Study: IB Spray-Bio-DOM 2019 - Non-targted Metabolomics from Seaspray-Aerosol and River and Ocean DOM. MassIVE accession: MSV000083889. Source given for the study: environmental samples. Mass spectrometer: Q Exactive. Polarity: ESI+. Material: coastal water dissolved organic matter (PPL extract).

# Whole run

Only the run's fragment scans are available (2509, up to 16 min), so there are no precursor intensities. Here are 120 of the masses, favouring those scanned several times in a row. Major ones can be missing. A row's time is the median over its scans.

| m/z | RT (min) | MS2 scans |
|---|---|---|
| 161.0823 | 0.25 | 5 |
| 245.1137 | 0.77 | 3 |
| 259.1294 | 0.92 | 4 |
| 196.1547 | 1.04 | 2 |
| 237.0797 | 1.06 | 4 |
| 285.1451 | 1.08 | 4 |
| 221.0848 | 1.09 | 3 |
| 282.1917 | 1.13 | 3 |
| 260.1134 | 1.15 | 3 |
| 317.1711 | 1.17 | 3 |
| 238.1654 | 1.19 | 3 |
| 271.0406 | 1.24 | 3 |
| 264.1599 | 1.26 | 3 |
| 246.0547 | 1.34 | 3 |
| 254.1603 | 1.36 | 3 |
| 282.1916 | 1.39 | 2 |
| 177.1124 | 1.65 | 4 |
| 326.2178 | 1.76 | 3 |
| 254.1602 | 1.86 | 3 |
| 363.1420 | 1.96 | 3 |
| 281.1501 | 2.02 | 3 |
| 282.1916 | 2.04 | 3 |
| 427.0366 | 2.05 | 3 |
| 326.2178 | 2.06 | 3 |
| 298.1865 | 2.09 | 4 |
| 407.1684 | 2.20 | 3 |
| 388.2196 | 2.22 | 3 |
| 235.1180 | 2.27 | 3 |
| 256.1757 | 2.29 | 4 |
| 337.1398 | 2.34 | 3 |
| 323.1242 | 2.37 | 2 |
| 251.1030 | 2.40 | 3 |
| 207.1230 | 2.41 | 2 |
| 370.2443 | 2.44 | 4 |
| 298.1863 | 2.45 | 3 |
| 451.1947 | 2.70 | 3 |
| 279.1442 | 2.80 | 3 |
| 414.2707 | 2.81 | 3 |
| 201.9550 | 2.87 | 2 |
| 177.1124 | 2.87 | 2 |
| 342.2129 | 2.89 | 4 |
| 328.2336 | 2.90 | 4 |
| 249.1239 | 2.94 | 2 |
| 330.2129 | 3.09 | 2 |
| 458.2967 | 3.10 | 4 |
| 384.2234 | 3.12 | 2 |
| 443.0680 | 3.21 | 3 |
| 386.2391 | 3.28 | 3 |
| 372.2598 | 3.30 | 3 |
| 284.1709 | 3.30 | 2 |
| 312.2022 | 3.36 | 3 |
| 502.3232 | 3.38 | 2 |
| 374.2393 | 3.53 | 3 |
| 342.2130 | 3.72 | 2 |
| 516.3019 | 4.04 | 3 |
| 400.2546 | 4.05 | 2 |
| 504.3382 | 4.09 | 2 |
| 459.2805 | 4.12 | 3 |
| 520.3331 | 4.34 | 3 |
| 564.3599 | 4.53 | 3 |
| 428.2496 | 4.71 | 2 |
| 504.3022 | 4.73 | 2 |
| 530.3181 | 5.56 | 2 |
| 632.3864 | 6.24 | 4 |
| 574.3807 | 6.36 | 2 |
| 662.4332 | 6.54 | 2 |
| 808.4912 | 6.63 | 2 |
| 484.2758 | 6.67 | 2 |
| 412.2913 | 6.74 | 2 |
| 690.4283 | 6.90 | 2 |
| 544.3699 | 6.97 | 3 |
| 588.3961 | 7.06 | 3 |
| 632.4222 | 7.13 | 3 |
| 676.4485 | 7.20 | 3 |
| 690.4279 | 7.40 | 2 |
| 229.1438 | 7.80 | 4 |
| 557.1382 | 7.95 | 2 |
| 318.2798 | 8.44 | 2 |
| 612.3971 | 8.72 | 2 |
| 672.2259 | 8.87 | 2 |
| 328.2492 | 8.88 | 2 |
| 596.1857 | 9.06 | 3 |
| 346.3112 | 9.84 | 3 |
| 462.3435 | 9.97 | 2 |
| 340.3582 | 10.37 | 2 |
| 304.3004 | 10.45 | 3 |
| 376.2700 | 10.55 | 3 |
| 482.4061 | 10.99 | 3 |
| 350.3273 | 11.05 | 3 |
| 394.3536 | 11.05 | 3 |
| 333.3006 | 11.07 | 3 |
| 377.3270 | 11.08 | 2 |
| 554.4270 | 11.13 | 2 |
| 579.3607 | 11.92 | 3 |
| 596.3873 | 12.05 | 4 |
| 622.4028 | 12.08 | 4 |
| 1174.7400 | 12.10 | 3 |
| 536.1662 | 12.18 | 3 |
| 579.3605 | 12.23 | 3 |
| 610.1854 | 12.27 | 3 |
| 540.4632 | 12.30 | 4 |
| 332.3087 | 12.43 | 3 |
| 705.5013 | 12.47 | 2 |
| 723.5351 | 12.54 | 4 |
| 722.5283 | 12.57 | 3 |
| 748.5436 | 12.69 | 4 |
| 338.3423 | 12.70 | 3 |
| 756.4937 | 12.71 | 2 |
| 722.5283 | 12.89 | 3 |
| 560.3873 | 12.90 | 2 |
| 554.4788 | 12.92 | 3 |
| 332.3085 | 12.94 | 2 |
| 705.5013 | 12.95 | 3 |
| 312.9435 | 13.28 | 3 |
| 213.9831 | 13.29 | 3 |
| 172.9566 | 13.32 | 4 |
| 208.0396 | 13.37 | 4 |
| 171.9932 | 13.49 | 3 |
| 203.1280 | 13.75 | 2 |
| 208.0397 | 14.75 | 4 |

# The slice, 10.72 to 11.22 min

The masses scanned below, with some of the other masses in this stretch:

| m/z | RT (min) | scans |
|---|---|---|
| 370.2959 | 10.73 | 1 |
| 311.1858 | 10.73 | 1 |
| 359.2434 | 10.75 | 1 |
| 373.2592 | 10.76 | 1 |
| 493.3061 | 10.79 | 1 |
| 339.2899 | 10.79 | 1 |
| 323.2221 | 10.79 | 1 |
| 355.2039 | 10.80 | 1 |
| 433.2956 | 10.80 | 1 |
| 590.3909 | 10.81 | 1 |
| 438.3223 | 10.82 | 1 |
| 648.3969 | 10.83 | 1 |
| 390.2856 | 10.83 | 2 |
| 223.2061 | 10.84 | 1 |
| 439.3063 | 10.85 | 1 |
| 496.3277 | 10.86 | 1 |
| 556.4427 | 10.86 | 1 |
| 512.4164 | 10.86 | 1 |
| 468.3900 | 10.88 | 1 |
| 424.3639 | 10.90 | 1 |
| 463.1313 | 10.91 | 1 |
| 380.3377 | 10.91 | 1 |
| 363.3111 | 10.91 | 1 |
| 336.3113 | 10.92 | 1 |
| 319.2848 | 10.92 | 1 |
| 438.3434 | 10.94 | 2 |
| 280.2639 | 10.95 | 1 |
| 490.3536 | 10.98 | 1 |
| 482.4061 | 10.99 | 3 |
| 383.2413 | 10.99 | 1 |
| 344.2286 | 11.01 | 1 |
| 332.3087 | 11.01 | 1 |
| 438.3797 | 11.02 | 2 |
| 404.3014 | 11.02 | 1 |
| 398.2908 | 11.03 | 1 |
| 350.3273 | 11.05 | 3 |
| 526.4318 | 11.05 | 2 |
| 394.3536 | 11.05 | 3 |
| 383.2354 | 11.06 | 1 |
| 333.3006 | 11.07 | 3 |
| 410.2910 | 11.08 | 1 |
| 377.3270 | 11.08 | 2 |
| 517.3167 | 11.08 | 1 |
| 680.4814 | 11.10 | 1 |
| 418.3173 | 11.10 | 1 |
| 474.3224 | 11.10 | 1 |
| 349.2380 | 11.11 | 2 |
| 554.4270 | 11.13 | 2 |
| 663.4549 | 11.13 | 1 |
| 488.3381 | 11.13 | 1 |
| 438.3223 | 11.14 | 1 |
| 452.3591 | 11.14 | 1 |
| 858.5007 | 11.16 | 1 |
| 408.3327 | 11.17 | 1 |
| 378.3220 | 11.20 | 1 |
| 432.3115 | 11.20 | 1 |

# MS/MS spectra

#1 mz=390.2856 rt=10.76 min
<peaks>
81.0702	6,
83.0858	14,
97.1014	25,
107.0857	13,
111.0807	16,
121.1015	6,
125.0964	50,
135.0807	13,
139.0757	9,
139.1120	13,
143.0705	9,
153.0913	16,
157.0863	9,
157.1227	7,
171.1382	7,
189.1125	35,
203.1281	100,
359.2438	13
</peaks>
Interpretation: Ion C20H40NO6+, likely [M+NH4]+ of C20H36O6; structure open.
Fragment ions:
- m/z 81.0702 C6H9+
- m/z 83.0858 C6H11+
- m/z 97.1014 C7H13+
- m/z 107.0857 C8H11+
- m/z 111.0807 C7H11O+
- m/z 121.1015 C9H13+
- m/z 125.0964 C8H13O+
- m/z 135.0807 C9H11O+
- m/z 139.0757 C8H11O2+
- m/z 139.1120 C9H15O+
- m/z 143.0705 C7H11O3+
- m/z 153.0913 C9H13O2+
- m/z 157.0863 C8H13O3+
- m/z 157.1227 C9H17O2+
- m/z 171.1382 C10H19O2+
- m/z 189.1125 C9H17O4+
- m/z 203.1281 C10H19O4+
- m/z 359.2438 C19H35O6+

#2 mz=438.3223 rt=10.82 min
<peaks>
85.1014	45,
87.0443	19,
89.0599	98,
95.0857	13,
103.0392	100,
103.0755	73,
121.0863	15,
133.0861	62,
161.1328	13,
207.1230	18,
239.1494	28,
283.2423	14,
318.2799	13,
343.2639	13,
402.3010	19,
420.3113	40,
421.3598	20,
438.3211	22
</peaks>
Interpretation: Composition C25H44NO5+; not identified further.
Fragment ions:
- m/z 85.1014 C6H13+
- m/z 87.0443 C4H7O2+
- m/z 95.0857 C7H11+
- m/z 103.0392 C4H7O3+
- m/z 103.0755 C5H11O2+
- m/z 121.0863 C5H13O3+
- m/z 161.1328 C12H17+
- m/z 207.1230 C9H19O5+
- m/z 318.2799 C21H36NO+
- m/z 343.2639 C23H35O2+
- m/z 402.3010 C25H40NO3+
- m/z 420.3113 C25H42NO4+
- m/z 438.3211 C25H44NO5+ (precursor)

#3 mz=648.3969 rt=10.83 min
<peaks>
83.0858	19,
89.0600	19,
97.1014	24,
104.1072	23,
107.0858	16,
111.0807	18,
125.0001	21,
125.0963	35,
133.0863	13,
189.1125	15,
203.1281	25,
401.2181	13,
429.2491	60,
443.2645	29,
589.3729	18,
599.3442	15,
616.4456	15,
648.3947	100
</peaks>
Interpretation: Composition C32H58NO12+; not identified further.
Fragment ions:
- m/z 83.0858 C6H11+
- m/z 89.0600 C4H9O2+
- m/z 97.1014 C7H13+
- m/z 107.0858 C8H11+
- m/z 111.0807 C7H11O+
- m/z 125.0963 C8H13O+
- m/z 189.1125 C9H17O4+
- m/z 203.1281 C10H19O4+
- m/z 401.2181 C20H33O8+
- m/z 429.2491 C22H37O8+
- m/z 443.2645 C23H39O8+
- m/z 599.3442 C31H51O11+
- m/z 648.3947 C32H58NO12+ (precursor)

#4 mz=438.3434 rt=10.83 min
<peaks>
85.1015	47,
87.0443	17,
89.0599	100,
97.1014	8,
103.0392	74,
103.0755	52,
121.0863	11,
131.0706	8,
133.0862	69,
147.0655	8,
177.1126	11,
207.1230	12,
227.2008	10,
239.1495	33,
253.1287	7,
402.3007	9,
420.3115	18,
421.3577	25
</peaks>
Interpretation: Ion C22H48NO7+, likely [M+NH4]+ of C22H44O7; structure open.
Fragment ions:
- m/z 85.1015 C6H13+
- m/z 87.0443 C4H7O2+
- m/z 89.0599 C4H9O2+
- m/z 97.1014 C7H13+
- m/z 103.0392 C4H7O3+
- m/z 103.0755 C5H11O2+
- m/z 121.0863 C5H13O3+
- m/z 131.0706 C6H11O3+
- m/z 147.0655 C6H11O4+
- m/z 177.1126 C8H17O4+
- m/z 207.1230 C9H19O5+
- m/z 227.2008 C14H27O2+
- m/z 239.1495 C10H23O6+
- m/z 253.1287 C10H21O7+

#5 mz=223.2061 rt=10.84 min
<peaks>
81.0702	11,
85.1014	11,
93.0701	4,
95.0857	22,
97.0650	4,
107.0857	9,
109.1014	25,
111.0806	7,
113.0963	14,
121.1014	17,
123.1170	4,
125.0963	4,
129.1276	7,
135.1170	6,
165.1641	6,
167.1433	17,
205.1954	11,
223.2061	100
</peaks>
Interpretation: Ion C15H27O+, likely [M+H]+ of C15H26O; structure open.
Fragment ions:
- m/z 81.0702 C6H9+
- m/z 85.1014 C6H13+
- m/z 93.0701 C7H9+
- m/z 95.0857 C7H11+
- m/z 97.0650 C6H9O+
- m/z 107.0857 C8H11+
- m/z 109.1014 C8H13+
- m/z 111.0806 C7H11O+
- m/z 113.0963 C7H13O+
- m/z 121.1014 C9H13+
- m/z 123.1170 C9H15+
- m/z 125.0963 C8H13O+
- m/z 129.1276 C8H17O+
- m/z 135.1170 C10H15+
- m/z 165.1641 C12H21+
- m/z 167.1433 C11H19O+
- m/z 205.1954 C15H25+
- m/z 223.2061 C15H27O+ (precursor)

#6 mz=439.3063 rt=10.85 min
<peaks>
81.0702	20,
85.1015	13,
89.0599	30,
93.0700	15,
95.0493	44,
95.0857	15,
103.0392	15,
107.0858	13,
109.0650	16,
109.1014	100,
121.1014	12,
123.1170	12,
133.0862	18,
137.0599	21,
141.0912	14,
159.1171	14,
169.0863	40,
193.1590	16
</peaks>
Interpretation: Ion C25H43O6+, likely [M+H]+ of C25H42O6; structure open.
Fragment ions:
- m/z 81.0702 C6H9+
- m/z 85.1015 C6H13+
- m/z 93.0700 C7H9+
- m/z 95.0493 C6H7O+
- m/z 95.0857 C7H11+
- m/z 103.0392 C4H7O3+
- m/z 107.0858 C8H11+
- m/z 109.0650 C7H9O+
- m/z 109.1014 C8H13+
- m/z 121.1014 C9H13+
- m/z 123.1170 C9H15+
- m/z 137.0599 C8H9O2+
- m/z 141.0912 C8H13O2+
- m/z 159.1171 C12H15+
- m/z 169.0863 C9H13O3+
- m/z 193.1590 C13H21O+

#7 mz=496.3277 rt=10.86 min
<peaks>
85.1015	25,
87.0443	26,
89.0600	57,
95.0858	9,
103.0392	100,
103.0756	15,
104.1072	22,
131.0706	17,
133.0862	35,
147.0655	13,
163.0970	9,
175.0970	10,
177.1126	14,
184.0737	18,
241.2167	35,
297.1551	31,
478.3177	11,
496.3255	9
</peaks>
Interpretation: Best ion formula, uncertain: C27H46NO7+.
Fragment ions:
- m/z 85.1015 C6H13+
- m/z 87.0443 C4H7O2+
- m/z 95.0858 C7H11+
- m/z 103.0392 C4H7O3+
- m/z 103.0756 C5H11O2+
- m/z 104.1072 C5H14NO+
- m/z 131.0706 C6H11O3+
- m/z 147.0655 C6H11O4+
- m/z 163.0970 C7H15O4+
- m/z 175.0970 C8H15O4+
- m/z 241.2167 C15H29O2+
- m/z 478.3177 C27H44NO6+
- m/z 496.3255 C27H46NO7+ (precursor)

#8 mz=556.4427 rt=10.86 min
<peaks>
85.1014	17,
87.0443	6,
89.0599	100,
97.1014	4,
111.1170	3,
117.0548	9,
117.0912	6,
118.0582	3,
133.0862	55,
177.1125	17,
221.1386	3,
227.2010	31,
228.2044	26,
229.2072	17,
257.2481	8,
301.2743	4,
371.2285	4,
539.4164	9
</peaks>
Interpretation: Tentatively Octaethylene glycol monododecyl ether, CCCCCCCCCCCCOCCOCCOCCOCCOCCOCCOCCOCCO or a related isomer (C28H58O9, [M+NH4]+). Likely class: Organooxygen compounds.
Fragment ions:
- m/z 85.1014 C6H13+
- m/z 87.0443 C4H7O2+
- m/z 89.0599 C4H9O2+
- m/z 97.1014 C7H13+
- m/z 117.0548 C5H9O3+
- m/z 117.0912 C6H13O2+
- m/z 177.1125 C8H17O4+
- m/z 227.2010 C14H27O2+
- m/z 257.2481 C16H33O2+
- m/z 301.2743 C18H37O3+
- m/z 371.2285 C16H35O9+
- m/z 539.4164 C28H59O9+

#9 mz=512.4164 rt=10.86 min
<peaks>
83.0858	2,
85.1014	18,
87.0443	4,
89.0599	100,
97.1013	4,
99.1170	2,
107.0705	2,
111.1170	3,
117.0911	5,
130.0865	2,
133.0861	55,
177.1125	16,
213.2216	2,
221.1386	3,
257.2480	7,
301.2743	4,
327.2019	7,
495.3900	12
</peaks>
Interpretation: Likely Dodecylheptaglycol, CCCCCCCCCCCCOCCOCCOCCOCCOCCOCCOCCO or a close isomer (C26H54O8, [M+NH4]+). Likely class: Organooxygen compounds.
Fragment ions:
- m/z 85.1014 C6H13+
- m/z 89.0599 C4H9O2+
- m/z 97.1013 C7H13+
- m/z 117.0911 C6H13O2+
- m/z 177.1125 C8H17O4+
- m/z 257.2480 C16H33O2+
- m/z 327.2019 C14H31O8+
- m/z 495.3900 C26H55O8+

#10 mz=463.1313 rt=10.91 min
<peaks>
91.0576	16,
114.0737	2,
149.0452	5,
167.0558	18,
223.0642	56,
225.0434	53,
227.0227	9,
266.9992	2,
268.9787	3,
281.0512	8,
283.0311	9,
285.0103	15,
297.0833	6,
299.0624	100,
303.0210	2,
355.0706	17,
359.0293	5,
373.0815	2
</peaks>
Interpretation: Likely siloxane background ion.

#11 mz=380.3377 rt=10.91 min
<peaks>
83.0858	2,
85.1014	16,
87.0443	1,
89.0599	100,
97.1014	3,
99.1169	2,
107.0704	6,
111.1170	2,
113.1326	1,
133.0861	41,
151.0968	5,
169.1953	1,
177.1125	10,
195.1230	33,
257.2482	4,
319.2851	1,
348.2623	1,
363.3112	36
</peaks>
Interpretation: Likely 3,6,9,12-Tetraoxatetracosan-1-ol, CCCCCCCCCCCCOCCOCCOCCOCCO or a close isomer (C20H42O5, [M+NH4]+). Likely class: Organooxygen compounds.
Fragment ions:
- m/z 85.1014 C6H13+
- m/z 107.0704 C4H11O3+
- m/z 151.0968 C6H15O4+
- m/z 195.1230 C8H19O5+
- m/z 363.3112 C20H43O5+

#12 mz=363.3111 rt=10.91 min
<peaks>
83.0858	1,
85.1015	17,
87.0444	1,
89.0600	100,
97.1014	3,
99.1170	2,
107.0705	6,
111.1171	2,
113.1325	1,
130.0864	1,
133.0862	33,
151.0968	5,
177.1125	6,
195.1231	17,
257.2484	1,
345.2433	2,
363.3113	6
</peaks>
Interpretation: Comes out with scan 11, and together they fit one molecule, C20H42O5, as [M+NH4]+ there and [M+H]+ here. So this ion is probably C20H43O5+.
Fragment ions:
- m/z 85.1015 C6H13+
- m/z 107.0705 C4H11O3+
- m/z 151.0968 C6H15O4+
- m/z 195.1231 C8H19O5+
- m/z 363.3113 C20H43O5+ (precursor)

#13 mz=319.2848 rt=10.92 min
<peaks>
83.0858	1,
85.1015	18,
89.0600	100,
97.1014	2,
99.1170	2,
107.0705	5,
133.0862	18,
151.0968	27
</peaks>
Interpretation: Neutral formula C18H38O4 ([M+H]+); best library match Triethylene Glycol Monododecyl Ether, SMILES CCCCCCCCCCCCOCCOCCOCCO. Chain, branch and double-bond positions are not determined.
Fragment ions:
- m/z 85.1015 C6H13+
- m/z 97.1014 C7H13+
- m/z 99.1170 C7H15+
- m/z 107.0705 C4H11O3+
- m/z 151.0968 C6H15O4+

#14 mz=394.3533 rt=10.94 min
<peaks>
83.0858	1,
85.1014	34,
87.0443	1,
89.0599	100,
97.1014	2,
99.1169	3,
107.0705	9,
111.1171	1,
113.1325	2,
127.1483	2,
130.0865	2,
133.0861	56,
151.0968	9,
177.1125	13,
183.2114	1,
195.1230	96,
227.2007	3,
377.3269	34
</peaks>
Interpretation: Ion C21H48NO5+, likely [M+NH4]+ of C21H44O5; structure open. Likely class: Organooxygen compounds.
Candidates for C21H44O5 [M+NH4]+, with the chance of each:
- 2-[2-[2-(2-tridecoxyethoxy)ethoxy]ethoxy]ethanol, CCCCCCCCCCCCCOCCOCCOCCOCCO (0.13)
- 2-[2-[2-(2-tridecan-7-yloxyethoxy)ethoxy]ethoxy]ethanol, CCCCCCC(CCCCCC)OCCOCCOCCOCCO (0.06)
- CCCCCCCCCCCC(C)OCCOCCOCCOCCO (in silico) (0.04)
- none of these (0.77)
Fragment ions:
- m/z 85.1014 C6H13+
- m/z 107.0705 C4H11O3+
- m/z 151.0968 C6H15O4+
- m/z 195.1230 C8H19O5+
- m/z 377.3269 C21H45O5+

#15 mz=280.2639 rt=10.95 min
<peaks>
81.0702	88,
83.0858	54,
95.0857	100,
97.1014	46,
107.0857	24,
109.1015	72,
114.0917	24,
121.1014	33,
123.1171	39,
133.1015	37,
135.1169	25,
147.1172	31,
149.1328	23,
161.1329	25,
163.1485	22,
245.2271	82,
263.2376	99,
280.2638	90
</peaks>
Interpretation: Composition C18H34NO+; not identified further. Likely class: Fatty Acyls.
Fragment ions:
- m/z 81.0702 C6H9+
- m/z 83.0858 C6H11+
- m/z 95.0857 C7H11+
- m/z 97.1014 C7H13+
- m/z 107.0857 C8H11+
- m/z 109.1015 C8H13+
- m/z 114.0917 C6H12NO+
- m/z 121.1014 C9H13+
- m/z 123.1171 C9H15+
- m/z 135.1169 C10H15+
- m/z 147.1172 C11H15+
- m/z 149.1328 C11H17+
- m/z 163.1485 C12H19+
- m/z 245.2271 C18H29+
- m/z 263.2376 C18H31O+
- m/z 280.2638 C18H34NO+ (precursor)

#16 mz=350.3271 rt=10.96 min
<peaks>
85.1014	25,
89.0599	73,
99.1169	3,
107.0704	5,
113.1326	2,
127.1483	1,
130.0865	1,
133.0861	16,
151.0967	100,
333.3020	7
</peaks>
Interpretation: Tentatively 2-[2-(2-tridecoxyethoxy)ethoxy]ethanol, CCCCCCCCCCCCCOCCOCCOCCO or a related isomer (C19H40O4, [M+NH4]+). Likely class: Organooxygen compounds.
Fragment ions:
- m/z 85.1014 C6H13+
- m/z 107.0704 C4H11O3+
- m/z 151.0967 C6H15O4+

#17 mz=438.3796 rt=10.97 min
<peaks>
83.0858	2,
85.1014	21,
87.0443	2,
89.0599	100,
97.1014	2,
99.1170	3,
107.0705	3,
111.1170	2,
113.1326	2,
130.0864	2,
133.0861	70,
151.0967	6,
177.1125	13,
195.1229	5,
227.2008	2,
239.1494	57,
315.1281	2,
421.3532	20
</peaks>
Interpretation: Ion C23H52NO6+, likely [M+NH4]+ of C23H48O6; structure open.
Fragment ions:
- m/z 85.1014 C6H13+
- m/z 151.0967 C6H15O4+
- m/z 195.1229 C8H19O5+
- m/z 239.1494 C10H23O6+
- m/z 421.3532 C23H49O6+

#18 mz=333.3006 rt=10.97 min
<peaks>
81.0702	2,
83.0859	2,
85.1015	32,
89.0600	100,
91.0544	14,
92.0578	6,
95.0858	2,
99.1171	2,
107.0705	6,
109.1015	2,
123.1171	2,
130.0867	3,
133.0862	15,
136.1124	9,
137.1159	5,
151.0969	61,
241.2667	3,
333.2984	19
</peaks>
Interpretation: Comes out with scan 16, and the two masses fit one molecule, C19H40O4, as [M+NH4]+ there and [M+H]+ here. Tentatively 2-[2-(2-tridecoxyethoxy)ethoxy]ethanol, CCCCCCCCCCCCCOCCOCCOCCO or a related isomer (C19H40O4, [M+H]+).
Fragment ions:
- m/z 85.1015 C6H13+
- m/z 91.0544 C7H7+
- m/z 107.0705 C4H11O3+
- m/z 151.0969 C6H15O4+
- m/z 333.2984 C19H41O4+ (precursor)

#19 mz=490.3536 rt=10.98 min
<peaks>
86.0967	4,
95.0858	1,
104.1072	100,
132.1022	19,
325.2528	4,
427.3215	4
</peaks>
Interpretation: Composition C29H48NO5+; not identified further.
Fragment ions:
- m/z 104.1072 C5H14NO+
- m/z 132.1022 C6H14NO2+
- m/z 325.2528 C23H33O+

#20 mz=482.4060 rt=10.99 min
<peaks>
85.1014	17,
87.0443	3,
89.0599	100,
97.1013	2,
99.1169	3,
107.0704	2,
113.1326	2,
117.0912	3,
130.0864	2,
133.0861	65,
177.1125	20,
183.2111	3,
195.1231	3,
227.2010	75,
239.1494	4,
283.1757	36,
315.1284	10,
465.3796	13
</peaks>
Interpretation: Ion C25H56NO7+, likely [M+NH4]+ of C25H52O7; structure open. Likely class: Organooxygen compounds.
Fragment ions:
- m/z 85.1014 C6H13+
- m/z 227.2010 C14H27O2+
- m/z 283.1757 C12H27O7+
- m/z 465.3796 C25H53O7+

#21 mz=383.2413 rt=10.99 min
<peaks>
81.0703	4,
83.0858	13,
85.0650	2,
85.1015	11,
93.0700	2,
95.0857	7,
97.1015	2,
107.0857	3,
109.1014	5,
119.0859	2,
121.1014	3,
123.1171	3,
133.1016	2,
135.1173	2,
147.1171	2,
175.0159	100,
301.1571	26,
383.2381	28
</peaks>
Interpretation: Best ion formula, uncertain: C19H36NaO6+. This ion alone may not settle the call.

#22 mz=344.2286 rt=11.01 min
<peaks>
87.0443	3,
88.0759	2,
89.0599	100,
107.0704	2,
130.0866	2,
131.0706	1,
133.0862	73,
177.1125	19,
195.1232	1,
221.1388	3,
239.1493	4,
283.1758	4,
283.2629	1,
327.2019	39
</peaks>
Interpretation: heptaethylene glycol, OCCOCCOCCOCCOCCOCCOCCO or a close isomer (C14H30O8, [M+NH4]+). Likely class: Organooxygen compounds.
Candidates for C14H30O8 [M+NH4]+, with the chance of each:
- heptaethylene glycol, OCCOCCOCCOCCOCCOCCOCCO (0.48)
- none of these (0.52)
Fragment ions:
- m/z 89.0599 C4H9O2+
- m/z 177.1125 C8H17O4+
- m/z 327.2019 C14H31O8+

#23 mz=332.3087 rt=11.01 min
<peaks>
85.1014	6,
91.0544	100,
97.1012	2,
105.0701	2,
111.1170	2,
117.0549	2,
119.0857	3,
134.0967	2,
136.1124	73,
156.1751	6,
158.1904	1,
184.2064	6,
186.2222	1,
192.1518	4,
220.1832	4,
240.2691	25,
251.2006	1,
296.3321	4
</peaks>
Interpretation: Small ions: 156.1751 C10H22N+, 91.0544 C7H7+, 85.1014 C6H13+. Commonly read as 91.0544 (benzyl or tropylium), though other structures fit.

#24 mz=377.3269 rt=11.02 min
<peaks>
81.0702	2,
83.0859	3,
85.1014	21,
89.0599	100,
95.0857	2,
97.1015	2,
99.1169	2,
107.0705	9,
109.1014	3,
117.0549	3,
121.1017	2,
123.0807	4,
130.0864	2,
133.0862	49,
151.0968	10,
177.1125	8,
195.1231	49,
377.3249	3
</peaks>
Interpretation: Comes out with scan 14, and the two masses fit one molecule, C21H44O5, as [M+NH4]+ there and [M+H]+ here. That would make the ion C21H45O5+.
Candidates for C21H44O5 [M+H]+, with the chance of each:
- 2-[2-[2-(2-tridecoxyethoxy)ethoxy]ethoxy]ethanol, CCCCCCCCCCCCCOCCOCCOCCOCCO (0.43)
- 2-[2-[2-[2-(11-methyldodecoxy)ethoxy]ethoxy]ethoxy]ethanol, CC(C)CCCCCCCCCCOCCOCCOCCOCCO (0.05)
- none of these (0.52)
Fragment ions:
- m/z 85.1014 C6H13+
- m/z 107.0705 C4H11O3+
- m/z 123.0807 C8H11O+
- m/z 151.0968 C6H15O4+
- m/z 195.1231 C8H19O5+
- m/z 377.3249 C21H45O5+ (precursor)

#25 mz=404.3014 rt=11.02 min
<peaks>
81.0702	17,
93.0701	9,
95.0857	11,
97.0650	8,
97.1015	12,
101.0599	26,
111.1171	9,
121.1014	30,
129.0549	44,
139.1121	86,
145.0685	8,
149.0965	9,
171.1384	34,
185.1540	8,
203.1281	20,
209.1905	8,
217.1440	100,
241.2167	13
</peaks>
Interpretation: Ion C21H42NO6+, likely [M+NH4]+ of C21H38O6; structure open. Likely class: Fatty Acyls.
Fragment ions:
- m/z 81.0702 C6H9+
- m/z 93.0701 C7H9+
- m/z 95.0857 C7H11+
- m/z 97.0650 C6H9O+
- m/z 97.1015 C7H13+
- m/z 101.0599 C5H9O2+
- m/z 111.1171 C8H15+
- m/z 121.1014 C9H13+
- m/z 129.0549 C6H9O3+
- m/z 139.1121 C9H15O+
- m/z 149.0965 C10H13O+
- m/z 171.1384 C10H19O2+
- m/z 185.1540 C11H21O2+
- m/z 203.1281 C10H19O4+
- m/z 209.1905 C14H25O+
- m/z 217.1440 C11H21O4+
- m/z 241.2167 C15H29O2+

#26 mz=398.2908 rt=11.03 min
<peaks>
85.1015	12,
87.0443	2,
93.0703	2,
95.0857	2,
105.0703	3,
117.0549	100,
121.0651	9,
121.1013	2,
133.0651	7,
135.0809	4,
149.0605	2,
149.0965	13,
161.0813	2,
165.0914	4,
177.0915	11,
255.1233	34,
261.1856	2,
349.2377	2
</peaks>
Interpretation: Ion C22H40NO5+, likely [M+NH4]+ of C22H36O5; structure open. Likely class: Phenol ethers.
Fragment ions:
- m/z 85.1015 C6H13+
- m/z 117.0549 C5H9O3+
- m/z 121.0651 C8H9O+
- m/z 133.0651 C9H9O+
- m/z 149.0965 C10H13O+
- m/z 177.0915 C11H13O2+
- m/z 255.1233 C13H19O5+

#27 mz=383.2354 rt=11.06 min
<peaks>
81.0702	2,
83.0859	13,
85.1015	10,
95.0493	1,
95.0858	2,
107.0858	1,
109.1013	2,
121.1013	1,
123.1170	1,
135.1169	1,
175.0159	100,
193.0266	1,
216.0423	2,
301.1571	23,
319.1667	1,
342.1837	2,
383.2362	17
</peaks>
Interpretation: Small ions: 85.1015 C6H13+, 83.0859 C6H11+. Candidate ion formulas, none certain: C21H36O4P+ 0.36.

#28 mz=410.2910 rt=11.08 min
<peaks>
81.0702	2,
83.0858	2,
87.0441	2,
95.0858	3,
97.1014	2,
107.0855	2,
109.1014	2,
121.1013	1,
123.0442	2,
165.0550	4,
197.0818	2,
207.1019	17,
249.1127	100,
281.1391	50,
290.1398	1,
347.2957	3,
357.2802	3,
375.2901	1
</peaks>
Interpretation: Candidate ion formulas, none certain: C23H40NO5+ 0.25.

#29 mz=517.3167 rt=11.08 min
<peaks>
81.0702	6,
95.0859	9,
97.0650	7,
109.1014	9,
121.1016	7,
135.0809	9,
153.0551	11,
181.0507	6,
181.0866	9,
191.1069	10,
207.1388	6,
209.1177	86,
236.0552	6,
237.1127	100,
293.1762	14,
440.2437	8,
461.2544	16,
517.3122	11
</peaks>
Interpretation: Composition C30H45O7+; not identified further.
Fragment ions:
- m/z 81.0702 C6H9+
- m/z 95.0859 C7H11+
- m/z 97.0650 C6H9O+
- m/z 109.1014 C8H13+
- m/z 121.1016 C9H13+
- m/z 135.0809 C9H11O+
- m/z 153.0551 C8H9O3+
- m/z 181.0507 C9H9O4+
- m/z 181.0866 C10H13O3+
- m/z 191.1069 C12H15O2+
- m/z 207.1388 C13H19O2+
- m/z 209.1177 C12H17O3+
- m/z 237.1127 C13H17O4+
- m/z 293.1762 C17H25O4+
- m/z 461.2544 C26H37O7+
- m/z 517.3122 C30H45O7+ (precursor)

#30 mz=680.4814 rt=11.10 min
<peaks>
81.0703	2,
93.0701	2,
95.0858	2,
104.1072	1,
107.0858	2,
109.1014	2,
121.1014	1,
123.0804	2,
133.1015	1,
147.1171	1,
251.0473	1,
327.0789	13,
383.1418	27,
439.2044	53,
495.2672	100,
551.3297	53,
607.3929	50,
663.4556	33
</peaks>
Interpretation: Likely Tris(2,4-di-tert-butylphenyl)phosphate, CC(C)(C)c1ccc(OP(=O)(Oc2ccc(C(C)(C)C)cc2C(C)(C)C)Oc2ccc(C(C)(C)C)cc2C(C)(C)C)c(C(C)(C)C)c1 (C42H63O4P, [M+NH4]+). Likely class: Organic phosphoric acids and derivatives.
Candidates for C42H63O4P [M+NH4]+, with the chance of each:
- Tris(2,4-di-tert-butylphenyl)phosphate, CC(C)(C)c1ccc(OP(=O)(Oc2ccc(C(C)(C)C)cc2C(C)(C)C)Oc2ccc(C(C)(C)C)cc2C(C)(C)C)c(C(C)(C)C)c1 (0.84)
- none of these (0.16)
Fragment ions:
- m/z 327.0789 C18H16O4P+
- m/z 383.1418 C22H24O4P+
- m/z 439.2044 C26H32O4P+
- m/z 495.2672 C30H40O4P+
- m/z 551.3297 C34H48O4P+
- m/z 607.3929 C38H56O4P+
- m/z 663.4556 C42H64O4P+

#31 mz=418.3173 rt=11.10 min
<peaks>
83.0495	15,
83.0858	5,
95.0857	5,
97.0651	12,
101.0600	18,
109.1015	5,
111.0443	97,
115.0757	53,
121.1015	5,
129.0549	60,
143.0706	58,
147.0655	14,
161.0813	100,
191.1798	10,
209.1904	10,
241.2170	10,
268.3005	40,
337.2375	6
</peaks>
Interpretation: Composition C22H44NO6+; not identified further. Likely class: Fatty Acyls.
Fragment ions:
- m/z 83.0495 C5H7O+
- m/z 83.0858 C6H11+
- m/z 95.0857 C7H11+
- m/z 97.0651 C6H9O+
- m/z 101.0600 C5H9O2+
- m/z 109.1015 C8H13+
- m/z 111.0443 C6H7O2+
- m/z 115.0757 C6H11O2+
- m/z 121.1015 C9H13+
- m/z 129.0549 C6H9O3+
- m/z 143.0706 C7H11O3+
- m/z 147.0655 C6H11O4+
- m/z 161.0813 C7H13O4+
- m/z 191.1798 C14H23+
- m/z 209.1904 C14H25O+
- m/z 241.2170 C15H29O2+
- m/z 268.3005 C18H38N+
- m/z 337.2375 C20H33O4+

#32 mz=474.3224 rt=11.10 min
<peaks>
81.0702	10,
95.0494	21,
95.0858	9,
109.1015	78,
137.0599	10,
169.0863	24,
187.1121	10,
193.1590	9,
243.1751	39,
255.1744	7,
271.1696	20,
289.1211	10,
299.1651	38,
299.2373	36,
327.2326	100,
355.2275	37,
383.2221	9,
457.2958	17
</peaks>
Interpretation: Best ion formula, uncertain: C28H44NO5+.
Fragment ions:
- m/z 81.0702 C6H9+
- m/z 95.0494 C6H7O+
- m/z 95.0858 C7H11+
- m/z 109.1015 C8H13+
- m/z 137.0599 C8H9O2+
- m/z 169.0863 C9H13O3+
- m/z 187.1121 C13H15O+
- m/z 193.1590 C13H21O+
- m/z 243.1751 C17H23O+
- m/z 255.1744 C18H23O+
- m/z 271.1696 C18H23O2+
- m/z 299.1651 C19H23O3+
- m/z 299.2373 C21H31O+
- m/z 327.2326 C22H31O2+
- m/z 355.2275 C23H31O3+
- m/z 457.2958 C28H41O5+

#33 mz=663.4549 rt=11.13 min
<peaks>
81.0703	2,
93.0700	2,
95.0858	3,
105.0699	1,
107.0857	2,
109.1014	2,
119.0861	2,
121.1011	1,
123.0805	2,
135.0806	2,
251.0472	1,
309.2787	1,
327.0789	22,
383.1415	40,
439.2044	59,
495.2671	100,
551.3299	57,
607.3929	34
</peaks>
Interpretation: Comes out with scan 30, and the two masses fit one molecule, C42H63O4P, as [M+NH4]+ there and [M+H]+ here. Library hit: Tris(2,4-di-tert-butylphenyl)phosphate; C42H63O4P; [M+H]+; CC(C)(C)c1ccc(OP(=O)(Oc2ccc(C(C)(C)C)cc2C(C)(C)C)Oc2ccc(C(C)(C)C)cc2C(C)(C)C)c(C(C)(C)C)c1. Belongs to Organic phosphoric acids and derivatives.
Fragment ions:
- m/z 383.1415 C22H24O4P+
- m/z 439.2044 C26H32O4P+
- m/z 495.2671 C30H40O4P+
- m/z 551.3299 C34H48O4P+
- m/z 607.3929 C38H56O4P+

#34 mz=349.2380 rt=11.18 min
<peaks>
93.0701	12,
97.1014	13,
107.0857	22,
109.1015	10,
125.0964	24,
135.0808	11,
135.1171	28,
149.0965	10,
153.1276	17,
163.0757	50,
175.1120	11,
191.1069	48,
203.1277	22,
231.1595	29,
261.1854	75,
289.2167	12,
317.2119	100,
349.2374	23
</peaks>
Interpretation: Ion C21H33O4+, likely [M+H]+ of C21H32O4; structure open.
Fragment ions:
- m/z 93.0701 C7H9+
- m/z 97.1014 C7H13+
- m/z 107.0857 C8H11+
- m/z 109.1015 C8H13+
- m/z 125.0964 C8H13O+
- m/z 135.0808 C9H11O+
- m/z 135.1171 C10H15+
- m/z 149.0965 C10H13O+
- m/z 153.1276 C10H17O+
- m/z 163.0757 C10H11O2+
- m/z 175.1120 C12H15O+
- m/z 191.1069 C12H15O2+
- m/z 203.1277 C10H19O4+
- m/z 231.1595 C12H23O4+
- m/z 261.1854 C17H25O2+
- m/z 289.2167 C19H29O2+
- m/z 317.2119 C20H29O3+
- m/z 349.2374 C21H33O4+ (precursor)

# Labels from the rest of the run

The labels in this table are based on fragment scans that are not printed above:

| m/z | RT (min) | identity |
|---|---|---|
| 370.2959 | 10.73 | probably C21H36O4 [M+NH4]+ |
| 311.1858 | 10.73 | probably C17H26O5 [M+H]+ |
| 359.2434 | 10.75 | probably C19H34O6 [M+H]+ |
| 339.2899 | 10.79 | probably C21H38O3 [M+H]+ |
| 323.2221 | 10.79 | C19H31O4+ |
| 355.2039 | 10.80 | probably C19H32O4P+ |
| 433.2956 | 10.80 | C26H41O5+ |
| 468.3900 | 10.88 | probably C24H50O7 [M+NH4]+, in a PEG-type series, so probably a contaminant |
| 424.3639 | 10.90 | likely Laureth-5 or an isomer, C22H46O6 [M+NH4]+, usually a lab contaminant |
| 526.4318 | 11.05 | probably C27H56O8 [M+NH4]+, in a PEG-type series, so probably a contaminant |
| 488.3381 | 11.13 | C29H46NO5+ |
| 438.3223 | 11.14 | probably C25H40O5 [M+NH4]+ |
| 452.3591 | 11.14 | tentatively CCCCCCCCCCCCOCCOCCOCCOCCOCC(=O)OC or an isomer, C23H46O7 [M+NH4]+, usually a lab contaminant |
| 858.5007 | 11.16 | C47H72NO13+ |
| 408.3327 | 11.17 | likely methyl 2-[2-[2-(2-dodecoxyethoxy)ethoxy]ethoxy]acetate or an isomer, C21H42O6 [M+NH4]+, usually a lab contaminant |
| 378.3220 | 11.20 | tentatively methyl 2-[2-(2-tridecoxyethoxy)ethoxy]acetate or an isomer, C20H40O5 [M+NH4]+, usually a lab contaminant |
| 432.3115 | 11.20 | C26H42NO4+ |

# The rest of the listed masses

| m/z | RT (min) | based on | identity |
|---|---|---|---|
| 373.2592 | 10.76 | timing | probably [M+H]+ of the molecule that gives 390.2856 (C20H36O6) |
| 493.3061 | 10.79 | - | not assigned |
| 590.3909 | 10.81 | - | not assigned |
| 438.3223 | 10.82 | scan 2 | C25H44NO5+ |
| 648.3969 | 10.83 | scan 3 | C32H58NO12+ |
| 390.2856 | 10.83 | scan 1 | probably C20H36O6 [M+NH4]+ |
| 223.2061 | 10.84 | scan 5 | probably C15H26O [M+H]+ |
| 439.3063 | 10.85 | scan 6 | probably C25H42O6 [M+H]+ |
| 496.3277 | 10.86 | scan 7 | tentatively C27H46NO7+ |
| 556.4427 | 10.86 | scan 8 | tentatively Octaethylene glycol monododecyl ether or an isomer, C28H58O9 [M+NH4]+, usually a lab contaminant |
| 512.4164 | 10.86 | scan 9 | likely Dodecylheptaglycol or an isomer, C26H54O8 [M+NH4]+, usually a lab contaminant |
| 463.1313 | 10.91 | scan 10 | probably a siloxane background ion |
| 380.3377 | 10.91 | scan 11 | likely 3,6,9,12-Tetraoxatetracosan-1-ol or an isomer, C20H42O5 [M+NH4]+, usually a lab contaminant |
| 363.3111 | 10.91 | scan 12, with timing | probably [M+H]+ of the molecule that gives 380.3377 (likely 3,6,9,12-Tetraoxatetracosan-1-ol or an isomer), usually a lab contaminant |
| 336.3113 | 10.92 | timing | probably [M+NH4]+ of the molecule that gives 319.2848 (putatively Triethylene Glycol Monododecyl Ether or an isomer), usually a lab contaminant |
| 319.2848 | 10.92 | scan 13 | putatively Triethylene Glycol Monododecyl Ether or an isomer, C18H38O4 [M+H]+, usually a lab contaminant |
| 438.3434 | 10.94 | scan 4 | probably C22H44O7 [M+NH4]+ |
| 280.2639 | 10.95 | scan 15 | C18H34NO+ |
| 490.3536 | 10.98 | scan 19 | C29H48NO5+ |
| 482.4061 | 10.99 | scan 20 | probably C25H52O7 [M+NH4]+, in a PEG-type series, so probably a contaminant |
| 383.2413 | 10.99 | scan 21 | tentatively C19H36NaO6+ |
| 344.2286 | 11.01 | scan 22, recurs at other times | heptaethylene glycol or an isomer, C14H30O8 [M+NH4]+, usually a lab contaminant (perhaps background, or a peak's tail) |
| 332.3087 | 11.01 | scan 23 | not assigned |
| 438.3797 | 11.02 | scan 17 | probably C23H48O6 [M+NH4]+, in a PEG-type series, so probably a contaminant |
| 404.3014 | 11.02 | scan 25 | probably C21H38O6 [M+NH4]+ |
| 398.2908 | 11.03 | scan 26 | probably C22H36O5 [M+NH4]+ |
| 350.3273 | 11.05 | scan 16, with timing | probably [M+NH4]+ of the molecule that gives 333.3006 (tentatively 2-[2-(2-tridecoxyethoxy)ethoxy]ethanol or an isomer), usually a lab contaminant |
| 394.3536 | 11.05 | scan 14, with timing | probably [M+NH4]+ of the molecule that gives 377.3270 (C21H44O5) |
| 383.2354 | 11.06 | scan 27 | not assigned |
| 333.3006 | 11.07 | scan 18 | tentatively 2-[2-(2-tridecoxyethoxy)ethoxy]ethanol or an isomer, C19H40O4 [M+H]+, usually a lab contaminant |
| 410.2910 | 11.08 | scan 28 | not assigned |
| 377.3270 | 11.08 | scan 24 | probably C21H44O5 [M+H]+ |
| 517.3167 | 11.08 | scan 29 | C30H45O7+ |
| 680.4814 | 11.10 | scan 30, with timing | probably [M+NH4]+ of the molecule that gives 663.4549 (putatively Tris(2,4-di-tert-butylphenyl)phosphate), usually a lab contaminant |
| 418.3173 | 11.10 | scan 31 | C22H44NO6+ |
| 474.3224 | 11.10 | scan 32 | tentatively C28H44NO5+ |
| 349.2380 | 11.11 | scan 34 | probably C21H32O4 [M+H]+ |
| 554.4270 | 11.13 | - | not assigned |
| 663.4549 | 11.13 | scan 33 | putatively Tris(2,4-di-tert-butylphenyl)phosphate, C42H63O4P [M+H]+, usually a lab contaminant |

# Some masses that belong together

- At 10.83 min, 2 masses probably come from one molecule, C20H36O6: 390.2856 [M+NH4]+ and 373.2592 [M+H]+.
- At 10.91 min, 2 masses probably come from one molecule, likely 3,6,9,12-Tetraoxatetracosan-1-ol or an isomer (C20H42O5), usually a lab contaminant: 380.3377 [M+NH4]+ and 363.3111 [M+H]+.
- At 10.92 min, 2 masses probably come from one molecule, putatively Triethylene Glycol Monododecyl Ether or an isomer (C18H38O4), usually a lab contaminant: 319.2848 [M+H]+ and 336.3113 [M+NH4]+.
- At 11.07 min, 2 masses probably come from one molecule, tentatively 2-[2-(2-tridecoxyethoxy)ethoxy]ethanol or an isomer (C19H40O4), usually a lab contaminant: 333.3006 [M+H]+ and 350.3273 [M+NH4]+.
- At 11.08 min, 2 masses probably come from one molecule, C21H44O5: 377.3270 [M+H]+ and 394.3536 [M+NH4]+.
- At 11.13 min, 2 masses probably come from one molecule, putatively Tris(2,4-di-tert-butylphenyl)phosphate (C42H63O4P), usually a lab contaminant: 663.4549 [M+H]+ and 680.4814 [M+NH4]+.